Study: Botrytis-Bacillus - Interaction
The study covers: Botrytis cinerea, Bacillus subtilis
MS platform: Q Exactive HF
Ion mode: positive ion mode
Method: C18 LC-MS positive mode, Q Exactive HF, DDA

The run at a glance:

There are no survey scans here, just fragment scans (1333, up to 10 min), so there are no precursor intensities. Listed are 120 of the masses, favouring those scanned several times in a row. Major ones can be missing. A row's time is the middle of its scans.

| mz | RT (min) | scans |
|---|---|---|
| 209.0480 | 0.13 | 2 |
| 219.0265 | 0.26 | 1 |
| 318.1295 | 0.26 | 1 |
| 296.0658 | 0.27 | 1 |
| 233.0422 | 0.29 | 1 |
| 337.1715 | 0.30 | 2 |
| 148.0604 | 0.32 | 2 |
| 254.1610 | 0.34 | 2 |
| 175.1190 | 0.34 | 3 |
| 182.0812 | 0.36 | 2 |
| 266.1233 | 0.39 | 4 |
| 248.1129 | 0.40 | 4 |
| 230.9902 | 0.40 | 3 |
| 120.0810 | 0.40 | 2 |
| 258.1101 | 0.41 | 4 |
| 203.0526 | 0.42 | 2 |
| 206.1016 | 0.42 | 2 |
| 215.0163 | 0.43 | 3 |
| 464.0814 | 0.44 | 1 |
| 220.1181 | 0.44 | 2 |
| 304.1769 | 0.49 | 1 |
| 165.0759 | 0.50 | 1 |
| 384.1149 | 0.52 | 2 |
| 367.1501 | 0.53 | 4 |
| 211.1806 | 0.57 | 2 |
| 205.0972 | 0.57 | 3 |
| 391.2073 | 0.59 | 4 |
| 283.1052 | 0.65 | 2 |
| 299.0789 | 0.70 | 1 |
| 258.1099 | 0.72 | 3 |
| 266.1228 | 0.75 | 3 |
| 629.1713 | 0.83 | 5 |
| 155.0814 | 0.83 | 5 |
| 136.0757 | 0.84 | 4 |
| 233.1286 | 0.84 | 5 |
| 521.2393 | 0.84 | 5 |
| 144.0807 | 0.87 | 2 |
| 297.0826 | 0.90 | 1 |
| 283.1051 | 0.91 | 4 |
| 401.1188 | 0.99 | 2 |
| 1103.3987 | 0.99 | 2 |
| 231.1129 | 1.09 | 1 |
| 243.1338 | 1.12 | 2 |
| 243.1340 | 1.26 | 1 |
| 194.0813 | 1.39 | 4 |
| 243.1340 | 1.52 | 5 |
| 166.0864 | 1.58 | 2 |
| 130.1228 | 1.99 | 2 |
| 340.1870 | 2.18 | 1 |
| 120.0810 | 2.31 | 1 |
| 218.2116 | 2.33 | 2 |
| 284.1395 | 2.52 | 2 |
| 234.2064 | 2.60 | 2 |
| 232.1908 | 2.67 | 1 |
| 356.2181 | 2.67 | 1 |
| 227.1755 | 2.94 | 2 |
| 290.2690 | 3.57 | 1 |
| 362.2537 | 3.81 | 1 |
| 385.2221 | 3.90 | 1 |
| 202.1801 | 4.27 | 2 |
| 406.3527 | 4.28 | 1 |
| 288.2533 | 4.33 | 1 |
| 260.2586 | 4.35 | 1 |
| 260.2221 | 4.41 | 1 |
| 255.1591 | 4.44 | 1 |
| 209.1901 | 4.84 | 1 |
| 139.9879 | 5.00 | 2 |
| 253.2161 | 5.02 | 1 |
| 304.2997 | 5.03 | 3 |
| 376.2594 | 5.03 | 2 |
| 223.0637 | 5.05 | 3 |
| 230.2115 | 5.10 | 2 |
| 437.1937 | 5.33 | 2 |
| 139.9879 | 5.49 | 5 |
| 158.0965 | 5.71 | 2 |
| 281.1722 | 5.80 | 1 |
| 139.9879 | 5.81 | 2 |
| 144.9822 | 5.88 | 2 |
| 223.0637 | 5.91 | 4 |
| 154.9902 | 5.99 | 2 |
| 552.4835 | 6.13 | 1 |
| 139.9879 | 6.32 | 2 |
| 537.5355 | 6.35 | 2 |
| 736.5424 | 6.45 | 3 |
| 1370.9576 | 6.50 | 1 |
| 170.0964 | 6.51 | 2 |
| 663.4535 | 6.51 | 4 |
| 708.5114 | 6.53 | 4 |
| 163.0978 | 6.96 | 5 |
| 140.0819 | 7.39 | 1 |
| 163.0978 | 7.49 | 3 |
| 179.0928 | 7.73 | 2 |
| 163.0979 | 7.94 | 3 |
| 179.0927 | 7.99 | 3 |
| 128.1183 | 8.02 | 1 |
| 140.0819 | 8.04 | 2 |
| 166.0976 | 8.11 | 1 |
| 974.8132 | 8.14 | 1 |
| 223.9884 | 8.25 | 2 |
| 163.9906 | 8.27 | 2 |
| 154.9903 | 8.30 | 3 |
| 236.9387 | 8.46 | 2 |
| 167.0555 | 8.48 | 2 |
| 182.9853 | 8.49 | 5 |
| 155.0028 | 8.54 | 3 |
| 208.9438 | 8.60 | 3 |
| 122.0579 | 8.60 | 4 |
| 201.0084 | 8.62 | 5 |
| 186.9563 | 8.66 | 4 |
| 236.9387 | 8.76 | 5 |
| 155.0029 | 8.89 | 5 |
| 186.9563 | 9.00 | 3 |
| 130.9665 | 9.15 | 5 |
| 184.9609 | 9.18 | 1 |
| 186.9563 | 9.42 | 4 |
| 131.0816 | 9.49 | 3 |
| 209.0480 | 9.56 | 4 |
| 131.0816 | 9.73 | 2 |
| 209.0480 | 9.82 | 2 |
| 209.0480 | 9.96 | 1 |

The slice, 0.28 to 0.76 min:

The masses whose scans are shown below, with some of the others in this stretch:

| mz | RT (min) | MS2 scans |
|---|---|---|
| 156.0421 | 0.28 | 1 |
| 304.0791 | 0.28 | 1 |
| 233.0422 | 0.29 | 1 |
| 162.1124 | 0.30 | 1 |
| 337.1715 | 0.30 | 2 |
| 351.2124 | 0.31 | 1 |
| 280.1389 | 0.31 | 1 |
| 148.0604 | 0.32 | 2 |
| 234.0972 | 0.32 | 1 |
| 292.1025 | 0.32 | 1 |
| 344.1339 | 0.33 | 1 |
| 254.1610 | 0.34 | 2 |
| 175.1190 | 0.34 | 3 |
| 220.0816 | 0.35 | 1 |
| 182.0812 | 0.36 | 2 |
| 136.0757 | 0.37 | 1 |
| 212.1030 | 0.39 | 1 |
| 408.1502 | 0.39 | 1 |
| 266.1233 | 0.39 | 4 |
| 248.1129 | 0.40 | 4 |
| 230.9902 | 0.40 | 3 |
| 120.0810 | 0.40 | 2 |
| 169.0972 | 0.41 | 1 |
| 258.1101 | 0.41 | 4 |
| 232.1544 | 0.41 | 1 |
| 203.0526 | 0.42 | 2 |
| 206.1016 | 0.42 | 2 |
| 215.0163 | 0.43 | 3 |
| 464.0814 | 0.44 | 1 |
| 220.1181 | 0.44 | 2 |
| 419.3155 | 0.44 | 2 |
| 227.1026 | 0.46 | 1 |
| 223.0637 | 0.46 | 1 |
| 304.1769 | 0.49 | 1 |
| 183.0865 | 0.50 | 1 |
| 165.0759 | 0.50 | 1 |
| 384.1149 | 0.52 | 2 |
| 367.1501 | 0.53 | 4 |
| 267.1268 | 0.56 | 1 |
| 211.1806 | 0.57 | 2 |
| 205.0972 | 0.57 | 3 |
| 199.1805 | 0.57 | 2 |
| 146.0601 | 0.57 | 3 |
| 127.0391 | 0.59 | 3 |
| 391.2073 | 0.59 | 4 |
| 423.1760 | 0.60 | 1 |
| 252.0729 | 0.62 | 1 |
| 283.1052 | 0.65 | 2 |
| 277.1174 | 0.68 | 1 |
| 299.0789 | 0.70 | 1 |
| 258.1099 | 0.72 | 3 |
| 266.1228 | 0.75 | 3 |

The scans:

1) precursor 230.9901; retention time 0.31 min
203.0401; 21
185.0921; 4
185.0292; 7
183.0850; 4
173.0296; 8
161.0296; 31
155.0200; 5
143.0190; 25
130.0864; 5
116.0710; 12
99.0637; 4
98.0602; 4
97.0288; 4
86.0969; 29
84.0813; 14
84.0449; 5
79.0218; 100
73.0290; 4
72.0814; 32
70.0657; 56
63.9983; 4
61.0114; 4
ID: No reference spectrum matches. Formula: undetermined.

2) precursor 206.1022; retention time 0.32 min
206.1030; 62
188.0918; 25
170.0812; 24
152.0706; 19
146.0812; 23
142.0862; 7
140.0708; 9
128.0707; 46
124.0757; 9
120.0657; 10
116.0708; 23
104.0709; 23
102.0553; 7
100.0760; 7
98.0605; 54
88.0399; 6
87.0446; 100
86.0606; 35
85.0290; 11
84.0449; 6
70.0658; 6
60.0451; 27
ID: C8H16NO5+; most likely C8H15NO5 as [M+H]+. No structure assigned. Class: Carboxylic acids and derivatives.

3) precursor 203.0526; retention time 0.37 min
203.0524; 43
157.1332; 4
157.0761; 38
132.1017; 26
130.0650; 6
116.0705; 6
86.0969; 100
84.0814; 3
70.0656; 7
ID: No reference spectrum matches. Formula: undetermined. Small ions: 157.0761 C10H9N2+, 130.0650 C9H8N+.

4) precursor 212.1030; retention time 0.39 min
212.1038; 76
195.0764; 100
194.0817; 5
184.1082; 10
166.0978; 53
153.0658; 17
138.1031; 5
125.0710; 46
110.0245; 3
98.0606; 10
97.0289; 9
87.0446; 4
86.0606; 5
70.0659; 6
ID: C9H14N3O3+; most likely C9H13N3O3 as [M+H]+. No structure assigned. Class: Carboxylic acids and derivatives.

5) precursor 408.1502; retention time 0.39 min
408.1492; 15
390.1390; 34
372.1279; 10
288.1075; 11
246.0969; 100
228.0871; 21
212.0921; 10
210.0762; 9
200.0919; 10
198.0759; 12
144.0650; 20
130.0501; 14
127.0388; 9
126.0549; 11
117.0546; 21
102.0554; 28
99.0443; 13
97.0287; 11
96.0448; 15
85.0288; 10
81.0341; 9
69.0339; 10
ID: Assigned product ions: 390.1390 C16H24NO10+, 246.0969 C10H16NO6+. Best ion formula, uncertain: C16H26NO11+.

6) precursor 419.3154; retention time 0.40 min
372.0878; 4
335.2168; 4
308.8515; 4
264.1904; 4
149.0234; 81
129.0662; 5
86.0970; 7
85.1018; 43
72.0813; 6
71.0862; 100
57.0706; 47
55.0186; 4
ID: Assigned ions: 149.0234 C8H5O3+, 85.1018 C6H13+, 71.0862 C5H11+, 57.0706 C4H9+. C26H43O4+; most likely C26H42O4 as [M+H]+. No structure assigned. Class: Benzene and substituted derivatives.

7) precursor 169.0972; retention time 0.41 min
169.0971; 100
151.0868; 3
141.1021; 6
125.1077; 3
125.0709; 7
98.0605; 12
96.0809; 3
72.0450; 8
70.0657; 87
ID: [M+H]+ of C8H12N2O2, probably Cyclo(-Ala-Pro), CC1N=C(O)C2CCCN2C1=O. Class: Carboxylic acids and derivatives.
Ranked candidates for C8H12N2O2 [M+H]+:
Cyclo(-Ala-Pro), CC1N=C(O)C2CCCN2C1=O, p=70%
none of these, p=30%

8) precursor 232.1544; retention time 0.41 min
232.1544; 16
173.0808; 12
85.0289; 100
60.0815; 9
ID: acylcarnitine; CAR 4:0; C11H21NO4; [M+H]+.

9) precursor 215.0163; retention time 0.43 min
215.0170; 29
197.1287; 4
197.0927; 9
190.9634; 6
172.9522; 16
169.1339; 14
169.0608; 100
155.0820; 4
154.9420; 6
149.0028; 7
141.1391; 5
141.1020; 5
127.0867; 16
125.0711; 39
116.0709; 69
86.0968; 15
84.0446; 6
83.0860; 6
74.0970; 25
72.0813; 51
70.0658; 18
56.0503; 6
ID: Reads as inorganic or metal-containing ion. This scan alone may not settle the call.

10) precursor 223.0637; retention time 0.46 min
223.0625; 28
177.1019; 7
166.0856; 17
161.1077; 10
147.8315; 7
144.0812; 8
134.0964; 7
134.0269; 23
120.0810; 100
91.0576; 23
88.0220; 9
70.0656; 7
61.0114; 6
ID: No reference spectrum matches. Formula: undetermined. Small ions: 144.0812 C10H10N+, 134.0964 C9H12N+, 120.0810 C8H10N+, 70.0656 C4H8N+. Possible markers: 120.0810 (phenylalanine immonium).

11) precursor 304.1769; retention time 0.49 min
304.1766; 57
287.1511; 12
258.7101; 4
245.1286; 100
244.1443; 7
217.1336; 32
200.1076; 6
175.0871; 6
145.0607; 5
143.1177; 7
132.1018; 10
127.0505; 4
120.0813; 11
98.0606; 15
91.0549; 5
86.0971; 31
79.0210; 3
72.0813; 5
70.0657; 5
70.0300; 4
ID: Assigned product ions: 287.1511 C15H19N4O2+, 245.1286 C14H17N2O2+, 217.1336 C13H17N2O+, 120.0813 C8H10N+, 98.0606 C5H8NO+, 86.0971 C5H12N+. Likely N=C(N)NCCCC1NC(=O)C(Cc2ccccc2)NC1=O or a close isomer (C15H21N5O2, [M+H]+).

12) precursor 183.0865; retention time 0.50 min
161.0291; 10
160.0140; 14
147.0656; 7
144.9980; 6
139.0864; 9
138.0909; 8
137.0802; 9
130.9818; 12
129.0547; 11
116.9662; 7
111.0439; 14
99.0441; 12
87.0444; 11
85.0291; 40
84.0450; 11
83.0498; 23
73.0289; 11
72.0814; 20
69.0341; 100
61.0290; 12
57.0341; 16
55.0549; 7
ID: [M+H]+ of C6H14O6; a weak lead is Mannitol, OCC(O)C(O)C(O)C(O)CO or something close to it.

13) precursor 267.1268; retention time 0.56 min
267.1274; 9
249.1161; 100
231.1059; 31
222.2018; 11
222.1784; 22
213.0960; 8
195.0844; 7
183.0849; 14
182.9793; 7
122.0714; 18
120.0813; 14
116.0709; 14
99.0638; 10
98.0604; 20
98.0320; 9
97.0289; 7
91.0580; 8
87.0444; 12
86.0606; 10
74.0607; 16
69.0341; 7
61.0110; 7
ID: Best ion formula, uncertain: C10H20NO7+. The selected precursor is its M+1 isotope peak.

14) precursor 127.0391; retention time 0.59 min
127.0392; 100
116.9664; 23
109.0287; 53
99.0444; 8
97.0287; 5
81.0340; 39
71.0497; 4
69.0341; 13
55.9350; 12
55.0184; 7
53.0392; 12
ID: Assigned product ions: 109.0287 C6H5O2+, 81.0340 C5H5O+, 69.0341 C4H5O+. Composition C6H7O3+; not identified further.

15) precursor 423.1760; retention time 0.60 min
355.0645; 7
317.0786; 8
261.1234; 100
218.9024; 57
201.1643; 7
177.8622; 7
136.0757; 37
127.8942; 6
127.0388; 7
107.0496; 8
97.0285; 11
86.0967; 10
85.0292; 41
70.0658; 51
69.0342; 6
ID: C20H27N2O8+; most likely C20H26N2O8 as [M+H]+. No structure assigned.
Ranked candidates for C20H26N2O8 [M+H]+:
O=C1NC(Cc2ccc(OC3OC(CO)C(O)C(O)C3O)cc2)C(=O)N2CCCC12 (in silico), p=13%
none of these, p=87%

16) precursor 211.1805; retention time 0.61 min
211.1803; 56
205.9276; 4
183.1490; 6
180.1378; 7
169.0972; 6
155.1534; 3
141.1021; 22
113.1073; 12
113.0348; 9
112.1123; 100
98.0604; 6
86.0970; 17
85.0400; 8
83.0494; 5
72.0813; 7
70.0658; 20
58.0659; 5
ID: Assigned ions: 141.1021 C7H13N2O+, 112.1123 C7H14N+. C12H23N2O+; most likely C12H22N2O as [M+H]+. No structure assigned.

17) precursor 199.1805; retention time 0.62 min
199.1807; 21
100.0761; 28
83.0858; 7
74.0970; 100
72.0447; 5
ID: Assigned ions: 100.0761 C5H10NO+, 74.0970 C4H12N+. C11H23N2O+; most likely C11H22N2O as [M+H]+. No structure assigned. Class: Organic carbonic acids and derivatives.
Ranked candidates for C11H22N2O [M+H]+:
3-cyclohexyl-1,1-diethylurea, CCN(CC)C(=O)NC1CCCCC1, p=20%
none of these, p=80%

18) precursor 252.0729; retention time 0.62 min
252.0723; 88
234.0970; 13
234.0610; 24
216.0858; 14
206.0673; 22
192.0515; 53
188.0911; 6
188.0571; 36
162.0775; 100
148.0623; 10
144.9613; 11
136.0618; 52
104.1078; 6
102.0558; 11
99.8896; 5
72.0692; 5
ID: Assigned product ions: 192.0515 C7H6N5O2+, 162.0775 C7H8N5+, 136.0618 C5H6N5+. Tentatively 2-(9H-purin-6-ylamino)butanedioic acid, O=C(O)CC(Nc1ncnc2[nH]cnc12)C(=O)O (C9H9N5O4, [M+H]+). Class: Carboxylic acids and derivatives.
Ranked candidates for C9H9N5O4 [M+H]+:
2-(9H-purin-6-ylamino)butanedioic acid, O=C(O)CC(Nc1ncnc2[nH]cnc12)C(=O)O, p=69%
none of these, p=31%

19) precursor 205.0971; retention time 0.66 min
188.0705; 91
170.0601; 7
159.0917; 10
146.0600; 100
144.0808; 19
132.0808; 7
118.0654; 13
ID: Fragments: 188.0705 C11H10NO2+, 146.0600 C9H8NO+. [M+H]+, C11H12N2O2, NC(Cc1c[nH]c2ccccc12)C(=O)O, Tryptophan [level 2] Could also be O=C(O)CNCc1c[nH]c2ccccc12.

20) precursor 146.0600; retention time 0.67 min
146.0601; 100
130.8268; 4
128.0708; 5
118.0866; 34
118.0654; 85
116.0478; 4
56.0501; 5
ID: Composition C9H8NO+; not identified further. May be an in-source fragment.

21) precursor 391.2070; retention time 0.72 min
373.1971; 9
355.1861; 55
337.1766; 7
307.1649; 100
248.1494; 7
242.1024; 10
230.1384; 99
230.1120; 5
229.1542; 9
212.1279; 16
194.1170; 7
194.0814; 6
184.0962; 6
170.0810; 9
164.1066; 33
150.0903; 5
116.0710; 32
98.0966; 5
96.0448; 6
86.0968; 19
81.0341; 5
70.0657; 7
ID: Peaks explained: 355.1861 C17H27N2O6+, 307.1649 C16H23N2O4+, 230.1384 C11H20NO4+. C17H31N2O8+; most likely C17H30N2O8 as [M+H]+. No structure assigned.
Ranked candidates for C17H30N2O8 [M+H]+:
CC(C)CC(NCC(=O)C(O)C(O)C(O)CO)C(=O)N1CCCC1C(=O)O (in silico), p=15%
none of these, p=85%

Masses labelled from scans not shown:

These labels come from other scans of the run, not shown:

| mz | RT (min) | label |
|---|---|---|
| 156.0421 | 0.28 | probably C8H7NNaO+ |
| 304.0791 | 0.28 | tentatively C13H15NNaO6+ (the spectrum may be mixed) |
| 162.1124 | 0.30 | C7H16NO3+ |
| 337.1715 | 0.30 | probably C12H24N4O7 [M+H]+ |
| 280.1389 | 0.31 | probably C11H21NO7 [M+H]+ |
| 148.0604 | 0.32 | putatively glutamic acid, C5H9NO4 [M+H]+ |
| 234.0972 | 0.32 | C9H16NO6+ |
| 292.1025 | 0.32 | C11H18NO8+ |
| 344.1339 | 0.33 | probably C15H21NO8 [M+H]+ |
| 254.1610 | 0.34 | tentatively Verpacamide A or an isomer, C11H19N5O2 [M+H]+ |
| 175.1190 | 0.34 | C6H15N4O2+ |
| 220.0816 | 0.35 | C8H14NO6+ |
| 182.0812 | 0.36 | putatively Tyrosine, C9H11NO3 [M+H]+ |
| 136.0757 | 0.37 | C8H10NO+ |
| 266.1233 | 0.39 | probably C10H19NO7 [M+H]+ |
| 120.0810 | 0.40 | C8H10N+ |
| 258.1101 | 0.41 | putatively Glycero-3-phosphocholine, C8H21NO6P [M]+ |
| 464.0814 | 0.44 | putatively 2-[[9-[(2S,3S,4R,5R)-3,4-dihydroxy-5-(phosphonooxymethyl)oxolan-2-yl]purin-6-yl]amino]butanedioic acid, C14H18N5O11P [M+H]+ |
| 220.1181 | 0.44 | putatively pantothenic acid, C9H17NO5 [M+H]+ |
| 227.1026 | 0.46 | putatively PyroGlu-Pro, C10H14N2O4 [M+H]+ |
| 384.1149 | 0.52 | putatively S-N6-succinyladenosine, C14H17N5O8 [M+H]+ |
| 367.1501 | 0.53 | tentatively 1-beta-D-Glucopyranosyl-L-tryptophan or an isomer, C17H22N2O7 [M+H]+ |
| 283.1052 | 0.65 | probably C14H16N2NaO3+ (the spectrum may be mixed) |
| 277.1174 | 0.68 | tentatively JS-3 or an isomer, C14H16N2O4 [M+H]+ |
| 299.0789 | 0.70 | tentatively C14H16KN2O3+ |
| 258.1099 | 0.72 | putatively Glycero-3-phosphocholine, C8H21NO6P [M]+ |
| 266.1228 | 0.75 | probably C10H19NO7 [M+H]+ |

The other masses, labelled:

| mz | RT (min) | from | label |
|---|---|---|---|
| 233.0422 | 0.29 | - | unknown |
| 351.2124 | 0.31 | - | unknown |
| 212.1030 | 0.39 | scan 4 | probably C9H13N3O3 [M+H]+ |
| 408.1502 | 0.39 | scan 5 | tentatively C16H26NO11+ |
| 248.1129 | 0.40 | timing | probably [M+H-H2O]+ of the molecule that gives 266.1233 (C10H19NO7) |
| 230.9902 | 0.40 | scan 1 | unknown |
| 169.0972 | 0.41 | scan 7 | likely Cyclo(-Ala-Pro), C8H12N2O2 [M+H]+ |
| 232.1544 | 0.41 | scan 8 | CAR 4:0, C11H21NO4 [M+H]+ |
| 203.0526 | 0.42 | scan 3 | unknown |
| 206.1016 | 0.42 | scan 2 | probably C8H15NO5 [M+H]+ |
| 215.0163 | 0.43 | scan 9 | probably an inorganic or metal-containing ion |
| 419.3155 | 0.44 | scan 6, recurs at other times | probably C26H42O4 [M+H]+ (perhaps background, or a peak's tail) |
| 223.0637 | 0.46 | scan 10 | unknown |
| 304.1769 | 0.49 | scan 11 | likely N=C(N)NCCCC1NC(=O)C(Cc2ccccc2)NC1=O or an isomer, C15H21N5O2 [M+H]+ |
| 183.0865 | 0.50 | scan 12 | tentatively Mannitol or an isomer, C6H14O6 [M+H]+ |
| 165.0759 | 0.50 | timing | probably [M+H-H2O]+ of the molecule that gives 183.0865 (tentatively Mannitol or an isomer) |
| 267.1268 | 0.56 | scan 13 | perhaps an isotope peak of C10H20NO7+ |
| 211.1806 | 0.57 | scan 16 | probably C12H22N2O [M+H]+ |
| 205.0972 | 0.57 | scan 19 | putatively Tryptophan or an isomer, C11H12N2O2 [M+H]+ |
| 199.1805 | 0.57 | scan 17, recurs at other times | probably C11H22N2O [M+H]+ (perhaps background, or a peak's tail) |
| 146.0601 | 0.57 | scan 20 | C9H8NO+ |
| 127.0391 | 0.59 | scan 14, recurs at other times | C6H7O3+ (perhaps background, or a peak's tail) |
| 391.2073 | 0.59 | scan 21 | probably C17H30N2O8 [M+H]+ |
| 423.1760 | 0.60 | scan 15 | probably C20H26N2O8 [M+H]+ |
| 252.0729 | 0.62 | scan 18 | tentatively 2-(9H-purin-6-ylamino)butanedioic acid, C9H9N5O4 [M+H]+ |

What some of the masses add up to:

- At 0.39 min, 2 masses probably come from one molecule, C10H19NO7: 266.1233 [M+H]+ and 248.1129 [M+H-H2O]+.
- At 0.50 min, 2 masses probably come from one molecule, tentatively Mannitol or an isomer (C6H14O6): 183.0865 [M+H]+ and 165.0759 [M+H-H2O]+.